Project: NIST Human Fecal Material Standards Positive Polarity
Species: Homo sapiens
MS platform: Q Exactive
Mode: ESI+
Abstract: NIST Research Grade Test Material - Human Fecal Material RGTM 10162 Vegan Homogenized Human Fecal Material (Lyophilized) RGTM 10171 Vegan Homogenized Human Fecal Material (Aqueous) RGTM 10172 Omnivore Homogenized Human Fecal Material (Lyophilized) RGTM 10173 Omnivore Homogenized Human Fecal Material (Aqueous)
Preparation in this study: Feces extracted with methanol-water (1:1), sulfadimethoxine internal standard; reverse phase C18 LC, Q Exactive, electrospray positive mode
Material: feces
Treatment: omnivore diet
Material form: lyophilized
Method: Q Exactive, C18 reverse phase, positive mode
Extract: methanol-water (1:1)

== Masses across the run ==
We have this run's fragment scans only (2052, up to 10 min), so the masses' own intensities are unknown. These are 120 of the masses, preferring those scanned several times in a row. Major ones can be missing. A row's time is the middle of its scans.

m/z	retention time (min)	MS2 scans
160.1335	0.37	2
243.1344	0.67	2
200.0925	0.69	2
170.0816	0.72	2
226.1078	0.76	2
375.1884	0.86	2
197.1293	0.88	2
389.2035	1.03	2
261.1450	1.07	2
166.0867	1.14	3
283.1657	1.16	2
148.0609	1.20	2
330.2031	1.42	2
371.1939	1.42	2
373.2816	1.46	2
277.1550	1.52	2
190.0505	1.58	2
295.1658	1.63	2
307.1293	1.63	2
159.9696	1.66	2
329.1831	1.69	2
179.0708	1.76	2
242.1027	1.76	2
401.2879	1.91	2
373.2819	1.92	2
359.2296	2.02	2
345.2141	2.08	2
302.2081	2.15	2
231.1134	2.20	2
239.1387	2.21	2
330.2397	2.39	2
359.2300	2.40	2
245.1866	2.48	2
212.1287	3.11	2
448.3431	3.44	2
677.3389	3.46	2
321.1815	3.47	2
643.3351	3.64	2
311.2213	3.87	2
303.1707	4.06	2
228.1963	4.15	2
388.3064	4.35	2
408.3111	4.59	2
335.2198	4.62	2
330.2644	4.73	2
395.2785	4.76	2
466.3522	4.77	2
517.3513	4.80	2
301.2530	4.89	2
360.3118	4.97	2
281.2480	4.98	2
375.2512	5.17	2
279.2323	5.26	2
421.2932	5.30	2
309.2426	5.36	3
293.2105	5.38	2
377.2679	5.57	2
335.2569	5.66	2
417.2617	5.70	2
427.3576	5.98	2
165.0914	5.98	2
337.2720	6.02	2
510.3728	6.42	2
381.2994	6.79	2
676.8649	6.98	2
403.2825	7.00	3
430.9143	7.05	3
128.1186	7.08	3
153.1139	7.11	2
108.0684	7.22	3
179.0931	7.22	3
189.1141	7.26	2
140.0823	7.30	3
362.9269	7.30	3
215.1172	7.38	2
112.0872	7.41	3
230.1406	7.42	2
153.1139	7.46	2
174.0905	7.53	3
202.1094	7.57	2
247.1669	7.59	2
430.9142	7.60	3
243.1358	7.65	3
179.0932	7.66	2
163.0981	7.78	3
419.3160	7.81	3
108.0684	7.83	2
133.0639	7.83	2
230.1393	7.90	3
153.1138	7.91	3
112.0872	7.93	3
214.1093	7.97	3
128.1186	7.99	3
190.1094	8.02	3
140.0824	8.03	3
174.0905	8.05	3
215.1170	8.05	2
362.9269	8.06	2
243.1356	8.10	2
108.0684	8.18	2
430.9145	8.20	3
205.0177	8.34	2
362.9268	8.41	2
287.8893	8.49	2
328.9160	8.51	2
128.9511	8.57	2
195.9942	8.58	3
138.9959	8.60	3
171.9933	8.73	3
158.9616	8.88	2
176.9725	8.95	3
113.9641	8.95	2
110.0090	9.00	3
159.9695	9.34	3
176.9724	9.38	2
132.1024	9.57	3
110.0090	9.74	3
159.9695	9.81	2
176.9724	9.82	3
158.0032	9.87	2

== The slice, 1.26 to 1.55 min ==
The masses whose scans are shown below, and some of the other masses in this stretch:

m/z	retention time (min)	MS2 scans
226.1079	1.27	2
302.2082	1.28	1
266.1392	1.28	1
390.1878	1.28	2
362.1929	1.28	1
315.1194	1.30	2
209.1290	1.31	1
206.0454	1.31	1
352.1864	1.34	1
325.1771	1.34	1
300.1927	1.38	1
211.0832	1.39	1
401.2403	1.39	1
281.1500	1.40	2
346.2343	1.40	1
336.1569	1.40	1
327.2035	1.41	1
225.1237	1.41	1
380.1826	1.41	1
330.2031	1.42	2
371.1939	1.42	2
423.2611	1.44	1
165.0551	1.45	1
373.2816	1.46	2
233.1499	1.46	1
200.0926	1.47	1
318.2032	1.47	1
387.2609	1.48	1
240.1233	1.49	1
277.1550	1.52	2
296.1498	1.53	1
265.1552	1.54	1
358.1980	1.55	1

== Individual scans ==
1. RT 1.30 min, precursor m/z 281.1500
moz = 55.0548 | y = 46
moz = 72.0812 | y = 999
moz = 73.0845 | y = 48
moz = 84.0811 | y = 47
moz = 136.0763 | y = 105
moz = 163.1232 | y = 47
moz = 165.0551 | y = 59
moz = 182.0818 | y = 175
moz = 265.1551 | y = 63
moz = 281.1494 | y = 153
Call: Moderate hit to Val-Tyr, CC(C)C(N)C(=O)NC(Cc1ccc(O)cc1)C(=O)O; C14H20N2O4 as [M+H]+. The formula is firmer than the structure. Belongs to Carboxylic acids and derivatives.
Peaks: 281.1494 = C14H21N2O4+ precursor; 182.0818 = C9H12NO3+ (loss of C5H9NO); 165.0551 = C9H9O3+; 136.0763 = C8H10NO+; 72.0812 = C4H10N+; 55.0548 = C4H7+

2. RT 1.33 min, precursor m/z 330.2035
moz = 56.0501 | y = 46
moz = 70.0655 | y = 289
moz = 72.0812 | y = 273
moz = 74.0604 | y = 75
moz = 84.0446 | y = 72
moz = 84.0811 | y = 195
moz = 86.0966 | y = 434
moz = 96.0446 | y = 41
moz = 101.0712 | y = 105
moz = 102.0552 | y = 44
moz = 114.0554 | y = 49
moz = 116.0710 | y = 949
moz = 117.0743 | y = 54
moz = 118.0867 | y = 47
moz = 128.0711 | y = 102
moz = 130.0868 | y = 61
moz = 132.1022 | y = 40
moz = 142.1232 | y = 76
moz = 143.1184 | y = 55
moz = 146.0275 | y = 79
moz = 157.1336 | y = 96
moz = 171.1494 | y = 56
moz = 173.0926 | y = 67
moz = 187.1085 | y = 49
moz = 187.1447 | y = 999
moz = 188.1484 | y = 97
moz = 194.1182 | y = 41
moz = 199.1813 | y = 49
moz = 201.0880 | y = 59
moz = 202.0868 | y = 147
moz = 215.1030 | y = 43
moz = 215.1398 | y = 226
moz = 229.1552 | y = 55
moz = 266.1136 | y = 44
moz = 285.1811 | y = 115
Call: Ion C15H28N3O5+, likely [M+H]+ of C15H27N3O5; structure open. Likely class: Carboxylic acids and derivatives.
Peaks: 285.1811 = C14H25N2O4+ (loss of CH3NO); 229.1552 = C11H21N2O3+; 215.1398 = C10H19N2O3+; 215.1030 = C9H15N2O4+; 202.0868 = C12H12NO2+; 201.0880 = C8H13N2O4+; 199.1813 = C11H23N2O+; 194.1182 = C11H16NO2+; 187.1447 = C9H19N2O2+; 187.1085 = C8H15N2O3+; 173.0926 = C7H13N2O3+; 171.1494 = C9H19N2O+; 157.1336 = C8H17N2O+; 143.1184 = C7H15N2O+; 142.1232 = C8H16NO+; 132.1022 = C6H14NO2+; 130.0868 = C6H12NO2+; 128.0711 = C6H10NO2+; 118.0867 = C5H12NO2+; 116.0710 = C5H10NO2+; 114.0554 = C5H8NO2+; 102.0552 = C4H8NO2+; 101.0712 = C4H9N2O+; 96.0446 = C5H6NO+; 86.0966 = C5H12N+; 84.0811 = C5H10N+; 84.0446 = C4H6NO+; 74.0604 = C3H8NO+; 72.0812 = C4H10N+; 70.0655 = C4H8N+; 56.0501 = C3H6N+
Candidates for C15H27N3O5 [M+H]+, with the chance of each: Thr-Ile-Pro, CCC(C)C(NC(=O)C(N)C(C)O)C(=O)N1CCCC1C(=O)O (10%); Thr-Leu-Pro, CC(C)CC(NC(=O)C(N)C(C)O)C(=O)N1CCCC1C(=O)O (7%); none of these (83%)

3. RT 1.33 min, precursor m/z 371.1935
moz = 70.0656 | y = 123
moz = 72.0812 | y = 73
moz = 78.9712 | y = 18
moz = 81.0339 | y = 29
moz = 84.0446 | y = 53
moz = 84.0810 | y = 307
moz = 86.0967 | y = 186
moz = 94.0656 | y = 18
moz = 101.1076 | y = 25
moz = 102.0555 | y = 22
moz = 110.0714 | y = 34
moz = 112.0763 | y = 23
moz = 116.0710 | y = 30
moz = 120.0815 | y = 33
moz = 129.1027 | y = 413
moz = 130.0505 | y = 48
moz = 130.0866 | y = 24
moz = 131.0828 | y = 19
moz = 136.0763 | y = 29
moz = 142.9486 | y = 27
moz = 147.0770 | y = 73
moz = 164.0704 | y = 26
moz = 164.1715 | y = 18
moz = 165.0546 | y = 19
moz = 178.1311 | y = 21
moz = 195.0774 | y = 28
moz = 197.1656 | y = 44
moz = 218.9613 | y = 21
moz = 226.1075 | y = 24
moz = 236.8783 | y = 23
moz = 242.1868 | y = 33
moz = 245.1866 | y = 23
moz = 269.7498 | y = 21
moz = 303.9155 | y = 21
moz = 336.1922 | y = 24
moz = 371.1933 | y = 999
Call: Best ion formula, uncertain: C16H27N4O6+. The call may need more than this one scan.
Peaks: 371.1933 = C16H27N4O6+ precursor; 245.1866 = C12H25N2O3+; 242.1868 = C12H24N3O2+; 226.1075 = C11H16NO4+; 197.1656 = C11H21N2O+; 195.0774 = C9H11N2O3+; 165.0546 = C9H9O3+; 164.0704 = C9H10NO2+; 147.0770 = C5H11N2O3+; 136.0763 = C8H10NO+; 131.0828 = C5H11N2O2+; 130.0866 = C6H12NO2+; 130.0505 = C5H8NO3+; 129.1027 = C6H13N2O+; 120.0815 = C8H10N+; 116.0710 = C5H10NO2+; 112.0763 = C6H10NO+; 110.0714 = C5H8N3+; 102.0555 = C4H8NO2+; 101.1076 = C5H13N2+; 94.0656 = C6H8N+; 86.0967 = C5H12N+; 84.0810 = C5H10N+; 84.0446 = C4H6NO+; 81.0339 = C5H5O+; 72.0812 = C4H10N+; 70.0656 = C4H8N+

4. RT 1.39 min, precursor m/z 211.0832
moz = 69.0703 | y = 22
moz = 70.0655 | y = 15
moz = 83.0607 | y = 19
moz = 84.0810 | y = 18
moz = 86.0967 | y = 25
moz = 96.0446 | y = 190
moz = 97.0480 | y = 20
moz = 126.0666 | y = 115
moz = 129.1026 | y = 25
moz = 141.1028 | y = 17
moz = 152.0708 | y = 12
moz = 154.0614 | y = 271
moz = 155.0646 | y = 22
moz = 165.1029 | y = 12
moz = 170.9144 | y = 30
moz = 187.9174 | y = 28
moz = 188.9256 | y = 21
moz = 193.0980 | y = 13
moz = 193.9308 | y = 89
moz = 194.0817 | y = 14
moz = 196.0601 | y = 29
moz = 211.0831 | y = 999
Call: [M+H]+ of C8H10N4O3; a weak lead is 1,3,7-trimethyluric acid, Cn1c(=O)c2c(nc(O)n2C)n(C)c1=O or something close to it. Likely class: Imidazopyrimidines.
Peaks: 211.0831 = C8H11N4O3+ precursor; 196.0601 = C7H8N4O3+•; 154.0614 = C6H8N3O2+ (loss of C2H3NO); 126.0666 = C5H8N3O+ (loss of C3H3NO2); 96.0446 = C5H6NO+; 84.0810 = C5H10N+; 83.0607 = C4H7N2+; 70.0655 = C4H8N+; 69.0703 = C5H9+
Candidates for C8H10N4O3 [M+H]+, with the chance of each: 1,3,7-trimethyluric acid, Cn1c(=O)c2c(nc(O)n2C)n(C)c1=O (35%); 1,7,9-trimethyl-3H-purine-2,6,8-trione, Cn1c(=O)[nH]c2c(c1=O)n(C)c(=O)n2C (18%); 1,3,9-trimethyluric acid, Cn1c(=O)c2[nH]c(=O)n(C)c2n(C)c1=O (12%); none of these (35%)

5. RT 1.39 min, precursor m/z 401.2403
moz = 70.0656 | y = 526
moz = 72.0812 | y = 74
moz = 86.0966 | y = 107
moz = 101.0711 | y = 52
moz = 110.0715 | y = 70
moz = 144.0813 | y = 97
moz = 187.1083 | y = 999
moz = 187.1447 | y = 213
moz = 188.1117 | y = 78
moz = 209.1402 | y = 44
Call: Ion C18H33N4O6+, likely [M+H]+ of C18H32N4O6; structure open. Likely class: Polypeptides.
Peaks: 209.1402 = C10H17N4O+; 187.1447 = C9H19N2O2+; 187.1083 = C8H15N2O3+; 144.0813 = C10H10N+; 110.0715 = C5H8N3+; 101.0711 = C4H9N2O+; 86.0966 = C5H12N+; 72.0812 = C4H10N+; 70.0656 = C4H8N+
Candidates for C18H32N4O6 [M+H]+, with the chance of each: CCC(C)C(NC(=O)C(N)C(C)O)C(=O)N1CCCC1C(=O)NC(C)C(=O)O (in silico) (8%); CC(C)CC(NC(=O)C(N)C(C)O)C(=O)N1CCCC1C(=O)NC(C)C(=O)O (in silico) (6%); none of these (86%)

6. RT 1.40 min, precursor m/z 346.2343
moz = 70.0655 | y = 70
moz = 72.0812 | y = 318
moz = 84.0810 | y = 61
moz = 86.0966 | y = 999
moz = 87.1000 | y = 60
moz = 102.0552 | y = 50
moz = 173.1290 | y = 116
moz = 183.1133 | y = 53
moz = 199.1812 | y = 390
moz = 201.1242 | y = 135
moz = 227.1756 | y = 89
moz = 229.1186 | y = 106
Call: [M+H]+ of C16H31N3O5; a weak lead is Leu-Leu-Thr, CC(C)CC(N)C(=O)NC(CC(C)C)C(=O)NC(C(=O)O)C(C)O or something close to it. Likely class: Polypeptides.
Peaks: 229.1186 = C10H17N2O4+; 227.1756 = C12H23N2O2+; 201.1242 = C9H17N2O3+; 199.1812 = C11H23N2O+; 183.1133 = C9H15N2O2+; 173.1290 = C8H17N2O2+; 102.0552 = C4H8NO2+; 86.0966 = C5H12N+; 84.0810 = C5H10N+; 72.0812 = C4H10N+; 70.0655 = C4H8N+

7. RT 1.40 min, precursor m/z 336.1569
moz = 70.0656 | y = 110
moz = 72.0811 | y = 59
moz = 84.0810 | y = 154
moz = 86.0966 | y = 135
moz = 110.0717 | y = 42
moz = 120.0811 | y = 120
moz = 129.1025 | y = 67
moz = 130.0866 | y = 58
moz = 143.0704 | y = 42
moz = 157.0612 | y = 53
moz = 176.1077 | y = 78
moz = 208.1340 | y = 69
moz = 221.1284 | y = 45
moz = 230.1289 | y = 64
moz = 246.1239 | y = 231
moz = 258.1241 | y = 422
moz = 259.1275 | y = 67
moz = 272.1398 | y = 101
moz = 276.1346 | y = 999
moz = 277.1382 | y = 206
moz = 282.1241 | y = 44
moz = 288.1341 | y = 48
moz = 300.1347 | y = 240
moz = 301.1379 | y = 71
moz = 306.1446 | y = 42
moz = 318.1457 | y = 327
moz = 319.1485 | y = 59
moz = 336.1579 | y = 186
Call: Ion C16H22N3O5+, likely [M+H]+ of C16H21N3O5; structure open.
Peaks: 336.1579 = C16H22N3O5+ precursor; 318.1457 = C16H20N3O4+ (loss of H2O); 300.1347 = C16H18N3O3+ (loss of 2 H2O); 282.1241 = C16H16N3O2+ (loss of 3 H2O); 276.1346 = C14H18N3O3+ (loss of C2H4O2); 272.1398 = C15H18N3O2+ (loss of CH2O2 + H2O); 258.1241 = C14H16N3O2+ (loss of C2H6O3); 246.1239 = C13H16N3O2+ (loss of C3H6O3); 230.1289 = C13H16N3O+; 221.1284 = C12H17N2O2+; 208.1340 = C12H18NO2+; 176.1077 = C11H14NO+; 157.0612 = C6H9N2O3+; 143.0704 = C7H11O3+; 130.0866 = C6H12NO2+; 129.1025 = C6H13N2O+; 120.0811 = C8H10N+; 110.0717 = C5H8N3+; 86.0966 = C5H12N+; 84.0810 = C5H10N+; 72.0811 = C4H10N+; 70.0656 = C4H8N+

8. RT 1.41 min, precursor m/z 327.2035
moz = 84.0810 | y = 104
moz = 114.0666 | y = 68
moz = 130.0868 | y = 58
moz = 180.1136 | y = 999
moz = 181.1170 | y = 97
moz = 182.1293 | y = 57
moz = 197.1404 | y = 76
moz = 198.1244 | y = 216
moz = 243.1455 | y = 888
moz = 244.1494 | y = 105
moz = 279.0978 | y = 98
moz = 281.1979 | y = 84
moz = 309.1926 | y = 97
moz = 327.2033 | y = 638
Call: Best ion formula, uncertain: C15H27N4O4+. Likely class: Carboxylic acids and derivatives.
Peaks: 327.2033 = C15H27N4O4+ precursor; 309.1926 = C15H25N4O3+ (loss of H2O); 281.1979 = C14H25N4O2+ (loss of CH2O2); 243.1455 = C10H19N4O3+ (loss of C5H8O); 198.1244 = C9H16N3O2+; 197.1404 = C9H17N4O+; 182.1293 = C9H16N3O+; 180.1136 = C9H14N3O+; 130.0868 = C6H12NO2+; 114.0666 = C4H8N3O+; 84.0810 = C5H10N+

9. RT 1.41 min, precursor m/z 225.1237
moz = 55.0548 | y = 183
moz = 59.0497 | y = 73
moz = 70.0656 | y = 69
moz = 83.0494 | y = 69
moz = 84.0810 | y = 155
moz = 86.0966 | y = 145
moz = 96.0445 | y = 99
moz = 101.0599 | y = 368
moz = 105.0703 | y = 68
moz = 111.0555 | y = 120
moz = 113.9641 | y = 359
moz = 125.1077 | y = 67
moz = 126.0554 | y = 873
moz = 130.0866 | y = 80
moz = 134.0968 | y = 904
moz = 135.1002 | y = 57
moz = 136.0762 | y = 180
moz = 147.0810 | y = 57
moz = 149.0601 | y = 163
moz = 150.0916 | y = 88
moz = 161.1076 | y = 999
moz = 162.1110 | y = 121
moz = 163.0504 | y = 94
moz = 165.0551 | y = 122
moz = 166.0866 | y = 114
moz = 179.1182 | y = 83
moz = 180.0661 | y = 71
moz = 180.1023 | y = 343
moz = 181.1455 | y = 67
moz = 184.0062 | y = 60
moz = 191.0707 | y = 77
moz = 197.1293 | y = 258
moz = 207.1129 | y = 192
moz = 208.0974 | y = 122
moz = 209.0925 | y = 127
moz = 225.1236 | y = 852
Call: Ion C11H17N2O3+, likely [M+H]+ of C11H16N2O3; structure open.
Peaks: 225.1236 = C11H17N2O3+ precursor; 209.0925 = C10H13N2O3+ (loss of CH4); 208.0974 = C11H14NO3+ (loss of NH3); 207.1129 = C11H15N2O2+ (loss of H2O); 197.1293 = C10H17N2O2+ (loss of CO); 180.1023 = C10H14NO2+ (loss of CH3NO); 180.0661 = C9H10NO3+ (loss of C2H7N); 179.1182 = C10H15N2O+ (loss of CH2O2); 166.0866 = C9H12NO2+ (loss of C2H5NO); 165.0551 = C9H9O3+ (loss of C2H8N2); 163.0504 = C8H7N2O2+; 161.1076 = C10H13N2+ (loss of CH2O2 + H2O); 150.0916 = C9H12NO+ (loss of C2H5NO2); 149.0601 = C9H9O2+ (loss of C2H8N2O); 147.0810 = C10H11O+ (loss of CH6N2O2); 136.0762 = C8H10NO+ (loss of C3H7NO2); 134.0968 = C9H12N+ (loss of C2H5NO3); 130.0866 = C6H12NO2+ (loss of C5H5NO); 126.0554 = C6H8NO2+ (loss of C5H9NO); 125.1077 = C7H13N2+; 111.0555 = C5H7N2O+; 105.0703 = C8H9+; 101.0599 = C5H9O2+; 96.0445 = C5H6NO+; 86.0966 = C5H12N+; 84.0810 = C5H10N+; 83.0494 = C5H7O+; 70.0656 = C4H8N+; 59.0497 = C3H7O+; 55.0548 = C4H7+

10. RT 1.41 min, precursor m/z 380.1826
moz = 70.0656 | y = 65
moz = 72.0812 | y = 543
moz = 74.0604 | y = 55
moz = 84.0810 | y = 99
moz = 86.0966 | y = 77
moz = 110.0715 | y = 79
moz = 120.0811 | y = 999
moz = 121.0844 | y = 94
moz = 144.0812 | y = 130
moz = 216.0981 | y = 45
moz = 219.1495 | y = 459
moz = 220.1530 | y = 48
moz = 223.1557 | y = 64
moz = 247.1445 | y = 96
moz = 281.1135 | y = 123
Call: [M+H]+ of C18H25N3O6; a weak lead is Val-Phe-Asp, CC(C)C(N)C(=O)NC(Cc1ccccc1)C(=O)NC(CC(=O)O)C(=O)O or something close to it. Likely class: Polypeptides.
Peaks: 281.1135 = C13H17N2O5+ (loss of C5H9NO); 247.1445 = C14H19N2O2+; 219.1495 = C13H19N2O+; 216.0981 = C8H14N3O4+; 144.0812 = C10H10N+; 120.0811 = C8H10N+; 110.0715 = C5H8N3+; 86.0966 = C5H12N+; 84.0810 = C5H10N+; 74.0604 = C3H8NO+; 72.0812 = C4H10N+; 70.0656 = C4H8N+

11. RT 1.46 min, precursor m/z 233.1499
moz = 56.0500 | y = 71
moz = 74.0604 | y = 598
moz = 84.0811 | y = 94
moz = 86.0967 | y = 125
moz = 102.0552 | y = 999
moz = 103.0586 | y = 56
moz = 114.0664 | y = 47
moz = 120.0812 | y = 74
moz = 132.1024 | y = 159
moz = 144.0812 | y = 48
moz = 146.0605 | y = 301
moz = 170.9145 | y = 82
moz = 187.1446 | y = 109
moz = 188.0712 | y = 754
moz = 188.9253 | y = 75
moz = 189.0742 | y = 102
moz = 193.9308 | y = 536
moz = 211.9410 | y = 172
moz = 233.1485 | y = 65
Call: Ion C10H21N2O4+, likely [M+H]+ of C10H20N2O4; structure open. Likely class: Carboxylic acids and derivatives.
Peaks: 233.1485 = C10H21N2O4+ precursor; 187.1446 = C9H19N2O2+ (loss of CH2O2); 144.0812 = C10H10N+; 132.1024 = C6H14NO2+; 120.0812 = C8H10N+; 102.0552 = C4H8NO2+; 86.0967 = C5H12N+; 84.0811 = C5H10N+; 74.0604 = C3H8NO+; 56.0500 = C3H6N+

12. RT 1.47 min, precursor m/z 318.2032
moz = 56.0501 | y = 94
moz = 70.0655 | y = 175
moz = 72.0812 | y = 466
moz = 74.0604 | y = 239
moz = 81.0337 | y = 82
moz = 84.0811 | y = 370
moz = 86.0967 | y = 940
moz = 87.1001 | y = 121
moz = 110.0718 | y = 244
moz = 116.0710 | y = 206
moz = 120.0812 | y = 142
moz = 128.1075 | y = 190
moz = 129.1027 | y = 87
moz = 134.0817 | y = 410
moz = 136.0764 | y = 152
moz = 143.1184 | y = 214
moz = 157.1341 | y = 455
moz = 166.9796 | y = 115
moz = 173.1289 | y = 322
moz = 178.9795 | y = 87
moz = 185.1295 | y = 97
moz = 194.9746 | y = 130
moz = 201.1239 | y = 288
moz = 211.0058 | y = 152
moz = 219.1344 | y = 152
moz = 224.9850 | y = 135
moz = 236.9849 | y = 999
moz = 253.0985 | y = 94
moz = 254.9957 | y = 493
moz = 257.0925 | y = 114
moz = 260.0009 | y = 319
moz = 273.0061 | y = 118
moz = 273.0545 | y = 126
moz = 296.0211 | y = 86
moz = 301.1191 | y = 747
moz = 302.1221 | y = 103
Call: Best ion formula, uncertain: C14H28N3O5+. This ion alone may not settle the call.
Peaks: 219.1344 = C9H19N2O4+ (loss of C5H9NO); 201.1239 = C9H17N2O3+; 185.1295 = C9H17N2O2+; 173.1289 = C8H17N2O2+; 157.1341 = C8H17N2O+; 143.1184 = C7H15N2O+; 136.0764 = C8H10NO+; 134.0817 = C5H12NO3+; 129.1027 = C6H13N2O+; 128.1075 = C7H14NO+; 120.0812 = C8H10N+; 116.0710 = C5H10NO2+; 110.0718 = C5H8N3+; 86.0967 = C5H12N+; 84.0811 = C5H10N+; 81.0337 = C5H5O+; 74.0604 = C3H8NO+; 72.0812 = C4H10N+; 70.0655 = C4H8N+; 56.0501 = C3H6N+

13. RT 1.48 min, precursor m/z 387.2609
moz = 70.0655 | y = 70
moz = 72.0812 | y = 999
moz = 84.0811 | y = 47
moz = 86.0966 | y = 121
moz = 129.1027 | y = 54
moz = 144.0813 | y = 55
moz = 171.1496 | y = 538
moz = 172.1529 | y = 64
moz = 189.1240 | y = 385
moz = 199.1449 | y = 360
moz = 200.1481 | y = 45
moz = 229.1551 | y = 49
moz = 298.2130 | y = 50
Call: Ion C18H35N4O5+, likely [M+H]+ of C18H34N4O5; structure open. Likely class: Polypeptides.
Peaks: 298.2130 = C15H28N3O3+ (loss of C3H7NO2); 229.1551 = C11H21N2O3+; 199.1449 = C10H19N2O2+; 189.1240 = C8H17N2O3+; 171.1496 = C9H19N2O+; 144.0813 = C10H10N+; 129.1027 = C6H13N2O+; 86.0966 = C5H12N+; 84.0811 = C5H10N+; 72.0812 = C4H10N+; 70.0655 = C4H8N+
Candidates for C18H34N4O5 [M+H]+, with the chance of each: CC(NC(=O)C(NC(=O)C(NC(=O)C(N)C(C)C)C(C)C)C(C)C)C(=O)O (in silico) (14%); none of these (86%)

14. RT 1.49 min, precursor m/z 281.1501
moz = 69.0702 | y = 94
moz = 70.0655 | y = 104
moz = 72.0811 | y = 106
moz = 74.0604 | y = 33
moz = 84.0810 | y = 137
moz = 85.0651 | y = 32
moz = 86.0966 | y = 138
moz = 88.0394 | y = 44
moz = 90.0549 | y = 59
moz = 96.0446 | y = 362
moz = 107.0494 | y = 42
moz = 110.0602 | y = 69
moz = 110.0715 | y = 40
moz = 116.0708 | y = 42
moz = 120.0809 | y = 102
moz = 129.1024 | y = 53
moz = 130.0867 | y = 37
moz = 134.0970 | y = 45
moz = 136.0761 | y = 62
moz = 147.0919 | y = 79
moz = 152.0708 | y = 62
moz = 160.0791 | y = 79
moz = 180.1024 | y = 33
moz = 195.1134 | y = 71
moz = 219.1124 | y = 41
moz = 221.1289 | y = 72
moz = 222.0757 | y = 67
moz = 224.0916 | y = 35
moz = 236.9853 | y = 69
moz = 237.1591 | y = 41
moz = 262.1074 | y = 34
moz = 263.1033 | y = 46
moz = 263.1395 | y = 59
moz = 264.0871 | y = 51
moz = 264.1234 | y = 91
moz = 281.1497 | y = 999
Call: Ion C14H21N2O4+, likely [M+H]+ of C14H20N2O4; structure open.
Peaks: 281.1497 = C14H21N2O4+ precursor; 264.1234 = C14H18NO4+ (loss of NH3); 263.1395 = C14H19N2O3+ (loss of H2O); 224.0916 = C11H14NO4+ (loss of C3H7N); 221.1289 = C12H17N2O2+ (loss of C2H4O2); 195.1134 = C10H15N2O2+ (loss of C4H6O2); 180.1024 = C10H14NO2+; 152.0708 = C8H10NO2+; 147.0919 = C9H11N2+; 136.0761 = C8H10NO+; 134.0970 = C9H12N+; 130.0867 = C6H12NO2+; 129.1024 = C6H13N2O+; 120.0809 = C8H10N+; 116.0708 = C5H10NO2+; 110.0602 = C6H8NO+; 107.0494 = C7H7O+; 96.0446 = C5H6NO+; 90.0549 = C3H8NO2+; 88.0394 = C3H6NO2+; 86.0966 = C5H12N+; 85.0651 = C5H9O+; 84.0810 = C5H10N+; 74.0604 = C3H8NO+; 72.0811 = C4H10N+; 70.0655 = C4H8N+; 69.0702 = C5H9+

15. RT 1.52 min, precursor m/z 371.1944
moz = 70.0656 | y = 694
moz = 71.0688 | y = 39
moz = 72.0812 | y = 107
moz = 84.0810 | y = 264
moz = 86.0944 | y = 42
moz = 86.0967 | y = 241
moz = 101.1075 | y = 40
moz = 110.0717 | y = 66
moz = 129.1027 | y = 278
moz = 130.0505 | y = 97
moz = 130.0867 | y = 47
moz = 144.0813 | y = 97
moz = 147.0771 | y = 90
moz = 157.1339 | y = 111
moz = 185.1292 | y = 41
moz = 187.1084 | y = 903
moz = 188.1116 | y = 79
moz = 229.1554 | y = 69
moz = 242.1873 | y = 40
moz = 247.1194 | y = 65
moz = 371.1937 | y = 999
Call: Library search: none. No formula scored well. Small ions: 157.1339 C8H17N2O+, 147.0771 C5H11N2O3+, 144.0813 C10H10N+, 130.0867 C6H12NO2+, 130.0505 C5H8NO3+, 129.1027 C6H13N2O+, 110.0717 C5H8N3+, 86.0967 C5H12N+, 84.0810 C5H10N+, 72.0812 C4H10N+, 70.0656 C4H8N+.

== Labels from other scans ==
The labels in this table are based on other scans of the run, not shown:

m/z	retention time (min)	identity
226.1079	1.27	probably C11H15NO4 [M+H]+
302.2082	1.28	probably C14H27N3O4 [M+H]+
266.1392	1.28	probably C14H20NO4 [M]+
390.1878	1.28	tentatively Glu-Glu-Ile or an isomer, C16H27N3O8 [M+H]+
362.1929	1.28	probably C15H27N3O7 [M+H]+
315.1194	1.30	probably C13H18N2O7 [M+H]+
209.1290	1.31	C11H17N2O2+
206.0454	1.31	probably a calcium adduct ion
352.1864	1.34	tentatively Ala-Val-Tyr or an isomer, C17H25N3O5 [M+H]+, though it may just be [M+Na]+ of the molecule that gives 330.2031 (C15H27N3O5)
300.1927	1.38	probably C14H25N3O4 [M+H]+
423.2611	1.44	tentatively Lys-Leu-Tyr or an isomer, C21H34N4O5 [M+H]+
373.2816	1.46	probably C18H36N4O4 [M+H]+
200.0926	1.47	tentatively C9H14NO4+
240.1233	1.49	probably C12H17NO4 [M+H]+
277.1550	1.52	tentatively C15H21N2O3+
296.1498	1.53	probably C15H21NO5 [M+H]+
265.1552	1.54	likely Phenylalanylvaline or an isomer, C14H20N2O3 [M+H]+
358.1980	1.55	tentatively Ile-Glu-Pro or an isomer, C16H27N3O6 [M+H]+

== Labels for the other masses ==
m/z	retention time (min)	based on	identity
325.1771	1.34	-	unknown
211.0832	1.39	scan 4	tentatively 1,3,7-trimethyluric acid or an isomer, C8H10N4O3 [M+H]+
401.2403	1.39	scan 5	probably C18H32N4O6 [M+H]+
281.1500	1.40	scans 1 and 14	tentatively Val-Tyr or an isomer, C14H20N2O4 [M+H]+
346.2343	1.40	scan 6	tentatively Leu-Leu-Thr or an isomer, C16H31N3O5 [M+H]+
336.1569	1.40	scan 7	probably C16H21N3O5 [M+H]+
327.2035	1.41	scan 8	tentatively C15H27N4O4+
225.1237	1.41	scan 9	probably C11H16N2O3 [M+H]+
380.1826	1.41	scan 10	tentatively Val-Phe-Asp or an isomer, C18H25N3O6 [M+H]+
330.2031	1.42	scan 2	probably C15H27N3O5 [M+H]+
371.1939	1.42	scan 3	tentatively C16H27N4O6+
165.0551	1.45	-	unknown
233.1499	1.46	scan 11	probably C10H20N2O4 [M+H]+
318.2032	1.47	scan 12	tentatively C14H28N3O5+
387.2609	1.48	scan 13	probably C18H34N4O5 [M+H]+